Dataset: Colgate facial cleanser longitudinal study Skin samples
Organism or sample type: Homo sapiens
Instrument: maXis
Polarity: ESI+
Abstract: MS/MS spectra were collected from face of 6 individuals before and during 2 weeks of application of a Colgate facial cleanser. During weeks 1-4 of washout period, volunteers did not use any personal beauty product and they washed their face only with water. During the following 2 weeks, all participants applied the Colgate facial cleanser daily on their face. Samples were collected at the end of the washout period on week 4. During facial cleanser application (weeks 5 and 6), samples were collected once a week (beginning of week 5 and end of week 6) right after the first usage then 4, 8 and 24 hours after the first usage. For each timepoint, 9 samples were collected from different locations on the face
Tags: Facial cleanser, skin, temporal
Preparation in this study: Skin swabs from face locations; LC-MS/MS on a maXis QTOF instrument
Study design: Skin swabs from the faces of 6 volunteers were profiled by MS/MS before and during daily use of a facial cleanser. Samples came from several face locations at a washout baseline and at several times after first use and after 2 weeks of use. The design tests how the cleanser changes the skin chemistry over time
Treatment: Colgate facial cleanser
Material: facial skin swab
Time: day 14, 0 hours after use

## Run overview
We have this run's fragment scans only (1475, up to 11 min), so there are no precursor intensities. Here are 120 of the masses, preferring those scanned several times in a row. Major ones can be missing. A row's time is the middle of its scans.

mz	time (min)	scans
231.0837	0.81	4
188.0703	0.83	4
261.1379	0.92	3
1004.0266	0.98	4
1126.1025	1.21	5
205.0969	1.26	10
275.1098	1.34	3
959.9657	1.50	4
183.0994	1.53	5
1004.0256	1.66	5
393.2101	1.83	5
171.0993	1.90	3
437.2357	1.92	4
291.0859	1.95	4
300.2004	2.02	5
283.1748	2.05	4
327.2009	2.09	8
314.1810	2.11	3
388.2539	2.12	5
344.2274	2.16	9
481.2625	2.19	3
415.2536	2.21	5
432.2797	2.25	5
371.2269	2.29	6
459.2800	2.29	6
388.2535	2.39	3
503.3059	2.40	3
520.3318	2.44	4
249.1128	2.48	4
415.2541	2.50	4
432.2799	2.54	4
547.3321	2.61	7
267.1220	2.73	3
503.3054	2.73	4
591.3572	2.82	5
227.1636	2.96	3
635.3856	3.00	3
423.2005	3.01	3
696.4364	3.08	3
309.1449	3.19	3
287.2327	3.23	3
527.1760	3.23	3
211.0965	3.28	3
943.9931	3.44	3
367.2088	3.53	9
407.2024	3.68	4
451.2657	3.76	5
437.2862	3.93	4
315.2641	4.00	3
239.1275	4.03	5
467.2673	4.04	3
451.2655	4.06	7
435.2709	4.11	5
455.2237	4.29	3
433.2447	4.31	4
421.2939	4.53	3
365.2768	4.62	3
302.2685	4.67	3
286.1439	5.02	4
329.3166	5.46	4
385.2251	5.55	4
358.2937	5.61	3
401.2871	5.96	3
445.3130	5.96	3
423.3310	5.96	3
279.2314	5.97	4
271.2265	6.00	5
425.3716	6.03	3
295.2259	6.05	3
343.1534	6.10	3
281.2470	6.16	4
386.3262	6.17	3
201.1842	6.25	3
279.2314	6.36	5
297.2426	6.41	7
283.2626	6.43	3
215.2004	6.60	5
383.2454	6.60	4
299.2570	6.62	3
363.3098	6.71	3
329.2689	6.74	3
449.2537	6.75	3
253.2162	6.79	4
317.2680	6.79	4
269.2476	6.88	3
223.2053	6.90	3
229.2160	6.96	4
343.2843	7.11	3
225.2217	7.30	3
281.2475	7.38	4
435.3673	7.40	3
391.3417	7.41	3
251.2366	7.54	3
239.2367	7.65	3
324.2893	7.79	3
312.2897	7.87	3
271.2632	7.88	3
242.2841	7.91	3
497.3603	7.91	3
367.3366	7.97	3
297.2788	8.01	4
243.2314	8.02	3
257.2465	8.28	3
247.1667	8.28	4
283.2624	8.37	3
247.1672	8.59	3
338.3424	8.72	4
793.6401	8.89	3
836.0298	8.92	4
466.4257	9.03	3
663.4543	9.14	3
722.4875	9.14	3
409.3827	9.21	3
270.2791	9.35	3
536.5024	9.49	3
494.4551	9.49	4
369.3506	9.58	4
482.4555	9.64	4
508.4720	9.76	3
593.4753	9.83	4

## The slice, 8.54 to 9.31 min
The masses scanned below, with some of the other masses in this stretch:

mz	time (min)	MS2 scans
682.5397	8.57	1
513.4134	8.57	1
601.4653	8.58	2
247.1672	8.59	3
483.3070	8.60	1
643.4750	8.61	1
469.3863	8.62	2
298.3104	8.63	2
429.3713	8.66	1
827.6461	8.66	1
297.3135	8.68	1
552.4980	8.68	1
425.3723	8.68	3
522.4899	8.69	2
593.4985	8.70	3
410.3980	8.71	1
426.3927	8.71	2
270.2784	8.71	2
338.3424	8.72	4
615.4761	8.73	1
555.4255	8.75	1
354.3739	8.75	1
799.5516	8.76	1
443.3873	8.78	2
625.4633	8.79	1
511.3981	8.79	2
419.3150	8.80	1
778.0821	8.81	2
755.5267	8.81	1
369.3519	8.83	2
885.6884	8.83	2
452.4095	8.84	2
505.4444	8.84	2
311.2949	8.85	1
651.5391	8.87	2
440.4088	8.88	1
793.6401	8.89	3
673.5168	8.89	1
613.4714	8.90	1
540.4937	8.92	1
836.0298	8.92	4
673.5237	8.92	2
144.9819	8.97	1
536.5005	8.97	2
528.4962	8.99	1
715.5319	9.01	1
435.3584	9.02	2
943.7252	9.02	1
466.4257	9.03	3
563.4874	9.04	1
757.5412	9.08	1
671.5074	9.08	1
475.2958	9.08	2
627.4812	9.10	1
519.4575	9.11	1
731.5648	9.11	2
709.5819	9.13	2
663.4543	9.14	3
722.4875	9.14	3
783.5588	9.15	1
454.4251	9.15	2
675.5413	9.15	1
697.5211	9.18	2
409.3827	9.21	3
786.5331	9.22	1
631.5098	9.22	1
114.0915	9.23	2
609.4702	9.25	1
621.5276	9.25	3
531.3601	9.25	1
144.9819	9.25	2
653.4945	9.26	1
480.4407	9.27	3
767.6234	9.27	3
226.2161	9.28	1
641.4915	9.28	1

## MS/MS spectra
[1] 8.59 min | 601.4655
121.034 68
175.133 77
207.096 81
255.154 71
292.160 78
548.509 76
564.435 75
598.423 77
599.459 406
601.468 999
Best ion formula, uncertain: C32H66NaO8+. Another ion of the same compound would help confirm this.

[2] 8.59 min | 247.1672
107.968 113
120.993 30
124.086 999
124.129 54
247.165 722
Best ion formula, uncertain: C12H19N6+. A better scan would help confirm this.
Fragment ions:
  247.165: C12H19N6+ precursor
  124.086: C6H10N3+

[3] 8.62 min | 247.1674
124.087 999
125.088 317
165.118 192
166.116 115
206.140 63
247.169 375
Best ion formula, uncertain: C12H19N6+.
Fragment ions:
  206.140: C10H16N5+ loss of C2H3N
  124.087: C6H10N3+

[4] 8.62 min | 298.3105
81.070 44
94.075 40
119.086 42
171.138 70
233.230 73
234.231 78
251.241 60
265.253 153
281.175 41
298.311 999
Best ion formula, uncertain: C19H40NO+.

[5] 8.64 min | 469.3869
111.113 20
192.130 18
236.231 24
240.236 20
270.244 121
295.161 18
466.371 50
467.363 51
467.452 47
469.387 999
Best ion formula, uncertain: C26H54NaO5+. Another ion of the same compound would help confirm this.

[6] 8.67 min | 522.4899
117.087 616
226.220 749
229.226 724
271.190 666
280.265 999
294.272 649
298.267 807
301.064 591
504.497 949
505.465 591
Best ion formula, uncertain: C33H64NO3+. A better scan would help confirm this. Some main peaks are unassigned, so the spectrum may be mixed.

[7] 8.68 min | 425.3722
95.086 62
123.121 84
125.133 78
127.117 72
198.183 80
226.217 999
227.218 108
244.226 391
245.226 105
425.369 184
Best ion formula, uncertain: C25H49N2O3+.
Fragment ions:
  425.369: C25H49N2O3+ precursor
  244.226: C14H30NO2+
  226.217: C14H28NO+
  125.133: C9H17+
  95.086: C7H11+

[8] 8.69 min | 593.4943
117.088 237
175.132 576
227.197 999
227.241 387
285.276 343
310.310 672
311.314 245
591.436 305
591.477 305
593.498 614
Unknown.

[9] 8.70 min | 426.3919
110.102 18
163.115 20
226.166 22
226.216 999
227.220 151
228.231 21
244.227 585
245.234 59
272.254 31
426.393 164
C26H52NO3+; most likely C26H51NO3 as [M+H]+. No structure assigned.
Fragment ions:
  426.393: C26H52NO3+ precursor
  244.227: C14H30NO2+
  226.216: C14H28NO+
Structure candidates for C26H51NO3 [M+H]+, most likely first:
  14% 2-(dodecanoylamino)ethyl dodecanoate, CCCCCCCCCCCC(=O)NCCOC(=O)CCCCCCCCCCC
  8% CCCCCCCCCCCC(=O)N(CCO)C(=O)CCCCCCCCCCC (in silico)
  78% other

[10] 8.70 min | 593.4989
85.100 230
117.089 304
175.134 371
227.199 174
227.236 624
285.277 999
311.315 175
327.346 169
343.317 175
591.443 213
By mass alone: 85.100 C6H13+.

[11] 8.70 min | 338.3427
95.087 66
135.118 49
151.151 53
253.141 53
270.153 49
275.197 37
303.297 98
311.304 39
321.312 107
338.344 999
Best ion formula, uncertain: C22H44NO+.

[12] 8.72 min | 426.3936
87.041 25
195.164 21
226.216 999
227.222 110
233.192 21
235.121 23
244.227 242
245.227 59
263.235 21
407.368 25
Best ion formula, uncertain: C26H52NO3+. A better scan would help confirm this.
Fragment ions:
  244.227: C14H30NO2+
  226.216: C14H28NO+

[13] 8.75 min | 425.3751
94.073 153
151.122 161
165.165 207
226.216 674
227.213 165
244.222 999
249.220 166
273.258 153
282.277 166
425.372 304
Composition C30H49O+; not identified further. A better scan would help confirm this. Some main peaks are unassigned, so the spectrum may be mixed.

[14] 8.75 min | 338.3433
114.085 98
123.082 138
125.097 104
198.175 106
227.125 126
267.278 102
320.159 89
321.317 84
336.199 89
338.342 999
Composition C22H44NO+; not identified further. A better scan would help confirm this.

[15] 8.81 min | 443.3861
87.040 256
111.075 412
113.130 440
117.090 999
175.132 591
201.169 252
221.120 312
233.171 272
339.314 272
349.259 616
Composition C30H51O2+; not identified further. A better scan would help confirm this. Some main peaks are unassigned, so the spectrum may be mixed.

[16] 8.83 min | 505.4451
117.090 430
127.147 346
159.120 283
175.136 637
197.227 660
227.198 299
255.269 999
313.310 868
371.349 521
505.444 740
Best ion formula, uncertain: C29H61O6+. A better scan would help confirm this.

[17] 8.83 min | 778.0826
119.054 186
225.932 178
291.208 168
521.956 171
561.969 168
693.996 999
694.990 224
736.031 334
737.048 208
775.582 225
No confident match or formula.

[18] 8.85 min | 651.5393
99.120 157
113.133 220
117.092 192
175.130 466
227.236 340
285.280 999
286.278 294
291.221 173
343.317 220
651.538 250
Best ion formula, uncertain: C36H75O9+.
Fragment ions:
  651.538: C36H75O9+ precursor
  343.317: C21H43O3+
  285.280: C18H37O2+
  227.236: C15H31O+
  113.133: C8H17+
Structure candidates for C36H74O9 [M+H]+, most likely first:
  20% CCCCCCCCCCCCOC(C)COC(C)COC(C)COC(C)COC(C)COC(C)COC(C)COC(C)CO
  80% other

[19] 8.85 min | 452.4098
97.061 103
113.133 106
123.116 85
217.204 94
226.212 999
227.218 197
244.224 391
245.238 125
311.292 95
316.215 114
Best ion formula, uncertain: C28H54NO3+. Some main peaks are unassigned, so the spectrum may be mixed.

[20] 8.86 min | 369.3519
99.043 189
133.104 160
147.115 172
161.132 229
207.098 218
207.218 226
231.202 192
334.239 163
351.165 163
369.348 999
Best ion formula, uncertain: C27H45+. A better scan would help confirm this.

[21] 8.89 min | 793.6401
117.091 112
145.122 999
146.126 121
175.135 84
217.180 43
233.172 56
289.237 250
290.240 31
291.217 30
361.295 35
Best ion formula, uncertain: C44H89O11+.
Fragment ions:
  289.237: C16H33O4+
  217.180: C12H25O3+
  145.122: C8H17O2+
  117.091: C6H13O2+

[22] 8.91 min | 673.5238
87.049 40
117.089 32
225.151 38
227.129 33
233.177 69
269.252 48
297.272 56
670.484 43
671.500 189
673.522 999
Best ion formula, uncertain: C36H74NaO9+. Another ion of the same compound would help confirm this.

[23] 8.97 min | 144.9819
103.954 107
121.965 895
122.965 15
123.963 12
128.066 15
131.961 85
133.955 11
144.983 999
Best ion formula, uncertain: C5H2N2NaS+. A better scan would help confirm this. Some main peaks are unassigned, so the spectrum may be mixed.

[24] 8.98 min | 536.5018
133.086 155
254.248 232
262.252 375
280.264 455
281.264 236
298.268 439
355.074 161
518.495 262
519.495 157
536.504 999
Best ion formula, uncertain: C34H66NO3+.

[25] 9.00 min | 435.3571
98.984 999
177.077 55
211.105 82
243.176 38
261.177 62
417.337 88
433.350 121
Tentatively Tris(2-ethylhexyl)phosphate, CCCCC(CC)COP(=O)(OCC(CC)CCCC)OCC(CC)CCCC or a related isomer (C24H51O4P, [M+H]+). A better scan would help confirm this.
Fragment ions:
  98.984: H4O4P+
Structure candidates for C24H51O4P [M+H]+, most likely first:
  35% Tris(2-ethylhexyl)phosphate, CCCCC(CC)COP(=O)(OCC(CC)CCCC)OCC(CC)CCCC
  3% trioctyl phosphate, CCCCCCCCOP(=O)(OCCCCCCCC)OCCCCCCCC
  3% didodecyl hydrogen phosphate, CCCCCCCCCCCCOP(=O)(O)OCCCCCCCCCCCC
  59% other

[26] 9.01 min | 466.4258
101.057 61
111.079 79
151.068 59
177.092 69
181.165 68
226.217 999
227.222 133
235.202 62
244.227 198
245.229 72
Best ion formula, uncertain: C29H56NO3+.
Fragment ions:
  244.227: C14H30NO2+
  226.217: C14H28NO+
  111.079: C7H11O+

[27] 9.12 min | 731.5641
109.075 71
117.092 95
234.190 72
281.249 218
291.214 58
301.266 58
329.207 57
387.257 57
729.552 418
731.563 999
Best ion formula, uncertain: C39H80NaO10+. Another ion of the same compound would help confirm this.

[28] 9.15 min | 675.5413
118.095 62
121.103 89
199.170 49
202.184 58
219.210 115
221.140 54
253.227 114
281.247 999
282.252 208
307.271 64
Best ion formula, uncertain: C37H76N2O6P+.
Fragment ions:
  281.247: C18H33O2+
  253.227: C15H29N2O+
  219.210: C16H27+
  199.170: C12H23O2+

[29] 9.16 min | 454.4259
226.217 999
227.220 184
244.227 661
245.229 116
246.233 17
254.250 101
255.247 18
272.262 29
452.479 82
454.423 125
C28H56NO3+; most likely C28H55NO3 as [M+H]+. No structure assigned.
Fragment ions:
  454.423: C28H56NO3+ precursor
  244.227: C14H30NO2+
  226.217: C14H28NO+
Structure candidates for C28H55NO3 [M+H]+, most likely first:
  16% CCCCCCCCCCCCCC(=O)OCCNC(=O)CCCCCCCCCCC (in silico)
  4% N-dodecanoyl-N-(2-hydroxyethyl)tetradecanamide, CCCCCCCCCCCCCC(=O)N(CCO)C(=O)CCCCCCCCCCC
  80% other

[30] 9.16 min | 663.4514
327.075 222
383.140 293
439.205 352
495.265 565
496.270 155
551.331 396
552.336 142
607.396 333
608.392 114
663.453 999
Formula C42H63O4P, ion [M+H]+. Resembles Tris(2,4-di-tert-butylphenyl)phosphate (CC(C)(C)c1ccc(OP(=O)(Oc2ccc(C(C)(C)C)cc2C(C)(C)C)Oc2ccc(C(C)(C)C)cc2C(C)(C)C)c(C(C)(C)C)c1) but not peak for peak; possibly an isomer.
Fragment ions:
  663.453: C42H64O4P+ precursor
  551.331: C34H48O4P+
  495.265: C30H40O4P+
  439.205: C26H32O4P+
  383.140: C22H24O4P+
  327.075: C18H16O4P+

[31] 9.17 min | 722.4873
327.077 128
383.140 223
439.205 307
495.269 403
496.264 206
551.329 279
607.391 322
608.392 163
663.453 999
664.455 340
Best ion formula, uncertain: C44H69NO5P+.
Fragment ions:
  663.453: C42H64O4P+ loss of C2H5NO
  607.391: C38H56O4P+
  551.329: C34H48O4P+
  495.269: C30H40O4P+
  439.205: C26H32O4P+
  327.077: C18H16O4P+

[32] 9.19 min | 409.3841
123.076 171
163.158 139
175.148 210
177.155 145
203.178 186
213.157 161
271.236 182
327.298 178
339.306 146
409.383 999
Composition C30H49+; not identified further. A better scan would help confirm this. Some main peaks are unassigned, so the spectrum may be mixed.

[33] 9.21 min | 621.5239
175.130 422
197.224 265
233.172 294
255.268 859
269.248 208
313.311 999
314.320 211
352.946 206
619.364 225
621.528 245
Best ion formula, uncertain: C35H73O8+. A better scan would help confirm this.

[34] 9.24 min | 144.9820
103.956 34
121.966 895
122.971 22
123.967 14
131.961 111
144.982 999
Reads as inorganic or metal-containing ion.

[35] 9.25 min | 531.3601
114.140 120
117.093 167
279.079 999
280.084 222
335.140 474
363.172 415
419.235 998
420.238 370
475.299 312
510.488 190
C32H52O4P+; most likely C32H51O4P as [M+H]+. No structure assigned.
Fragment ions:
  475.299: C28H44O4P+ loss of C4H8
  419.235: C24H36O4P+
  363.172: C20H28O4P+
  335.140: C18H24O4P+
Structure candidates for C32H51O4P [M+H]+, most likely first:
  9% CCOP(=O)(Oc1c(C(C)(C)C)cc(C)cc1C(C)(C)C)Oc1c(C(C)(C)C)cc(C)cc1C(C)(C)C (in silico)
  8% bis(2,4-ditert-butyl-6-methylphenyl) ethyl phosphate, CCOP(=O)(Oc1c(C)cc(C(C)(C)C)cc1C(C)(C)C)Oc1c(C)cc(C(C)(C)C)cc1C(C)(C)C
  83% other

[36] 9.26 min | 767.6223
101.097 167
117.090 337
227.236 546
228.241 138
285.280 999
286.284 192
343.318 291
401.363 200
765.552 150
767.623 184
By mass alone: 101.097 C6H13O+.

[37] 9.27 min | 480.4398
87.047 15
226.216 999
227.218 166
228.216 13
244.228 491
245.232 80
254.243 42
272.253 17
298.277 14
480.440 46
Composition C30H58NO3+; not identified further.
Fragment ions:
  480.440: C30H58NO3+ precursor
  244.228: C14H30NO2+
  226.216: C14H28NO+

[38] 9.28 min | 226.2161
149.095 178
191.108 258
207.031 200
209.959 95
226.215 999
Best ion formula, uncertain: C14H28NO+. Possibly formed in the source.

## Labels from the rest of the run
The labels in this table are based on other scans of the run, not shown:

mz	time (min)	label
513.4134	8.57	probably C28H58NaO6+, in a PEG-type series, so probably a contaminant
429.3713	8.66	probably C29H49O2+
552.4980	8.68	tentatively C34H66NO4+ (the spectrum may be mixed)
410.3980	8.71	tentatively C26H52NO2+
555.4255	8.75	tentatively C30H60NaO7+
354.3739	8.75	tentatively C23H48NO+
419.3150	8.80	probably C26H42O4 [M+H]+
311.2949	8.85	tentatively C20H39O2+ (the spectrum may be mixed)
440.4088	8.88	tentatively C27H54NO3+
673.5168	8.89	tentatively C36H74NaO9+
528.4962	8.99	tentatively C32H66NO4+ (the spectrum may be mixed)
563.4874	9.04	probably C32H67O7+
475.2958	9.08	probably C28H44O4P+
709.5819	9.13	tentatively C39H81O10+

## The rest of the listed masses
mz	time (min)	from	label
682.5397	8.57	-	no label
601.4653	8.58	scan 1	tentatively C32H66NaO8+, in a PEG-type series, so probably a contaminant
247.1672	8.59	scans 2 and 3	tentatively C12H19N6+
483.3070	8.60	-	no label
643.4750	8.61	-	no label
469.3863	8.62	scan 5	tentatively C26H54NaO5+, in a PEG-type series, so probably a contaminant
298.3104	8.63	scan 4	tentatively C19H40NO+
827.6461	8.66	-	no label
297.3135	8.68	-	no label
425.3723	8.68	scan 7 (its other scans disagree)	tentatively C25H49N2O3+
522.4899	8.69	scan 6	tentatively C33H64NO3+ (the spectrum may be mixed)
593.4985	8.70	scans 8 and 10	no label
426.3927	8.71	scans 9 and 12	probably C26H51NO3 [M+H]+
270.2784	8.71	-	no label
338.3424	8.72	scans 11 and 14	tentatively C22H44NO+
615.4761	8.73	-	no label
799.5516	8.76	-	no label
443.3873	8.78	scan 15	probably C30H51O2+ (the spectrum may be mixed)
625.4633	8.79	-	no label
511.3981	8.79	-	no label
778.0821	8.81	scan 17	no label
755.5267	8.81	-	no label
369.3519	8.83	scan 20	tentatively C27H45+
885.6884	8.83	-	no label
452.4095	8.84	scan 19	tentatively C28H54NO3+ (the spectrum may be mixed)
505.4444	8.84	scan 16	tentatively C29H61O6+
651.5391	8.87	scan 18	tentatively C36H75O9+
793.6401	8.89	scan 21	tentatively C44H89O11+
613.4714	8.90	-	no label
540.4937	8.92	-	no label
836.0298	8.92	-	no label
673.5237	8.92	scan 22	tentatively C36H74NaO9+
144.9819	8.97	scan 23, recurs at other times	tentatively C5H2N2NaS+ (the spectrum may be mixed) (perhaps background, or a peak's tail)
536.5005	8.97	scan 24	tentatively C34H66NO3+
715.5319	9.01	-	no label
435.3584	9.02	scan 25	tentatively Tris(2-ethylhexyl)phosphate or an isomer, C24H51O4P [M+H]+, usually a lab contaminant
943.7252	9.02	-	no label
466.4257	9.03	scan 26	tentatively C29H56NO3+
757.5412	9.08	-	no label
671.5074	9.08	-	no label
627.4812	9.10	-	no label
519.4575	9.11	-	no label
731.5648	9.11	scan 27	tentatively C39H80NaO10+
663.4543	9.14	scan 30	tentatively Tris(2,4-di-tert-butylphenyl)phosphate or an isomer, C42H63O4P [M+H]+, usually a lab contaminant
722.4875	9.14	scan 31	tentatively C44H69NO5P+
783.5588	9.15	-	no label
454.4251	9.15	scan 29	probably C28H55NO3 [M+H]+
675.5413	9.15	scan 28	tentatively C37H76N2O6P+
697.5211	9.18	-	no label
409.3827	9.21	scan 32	probably C30H49+ (the spectrum may be mixed)
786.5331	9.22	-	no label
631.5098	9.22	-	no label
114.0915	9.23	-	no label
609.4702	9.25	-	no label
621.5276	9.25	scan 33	tentatively C35H73O8+
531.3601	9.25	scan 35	probably C32H51O4P [M+H]+
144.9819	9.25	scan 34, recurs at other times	probably an inorganic or metal-containing ion (perhaps background, or a peak's tail)
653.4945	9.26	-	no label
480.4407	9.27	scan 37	C30H58NO3+
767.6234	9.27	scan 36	no label
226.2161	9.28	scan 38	tentatively C14H28NO+
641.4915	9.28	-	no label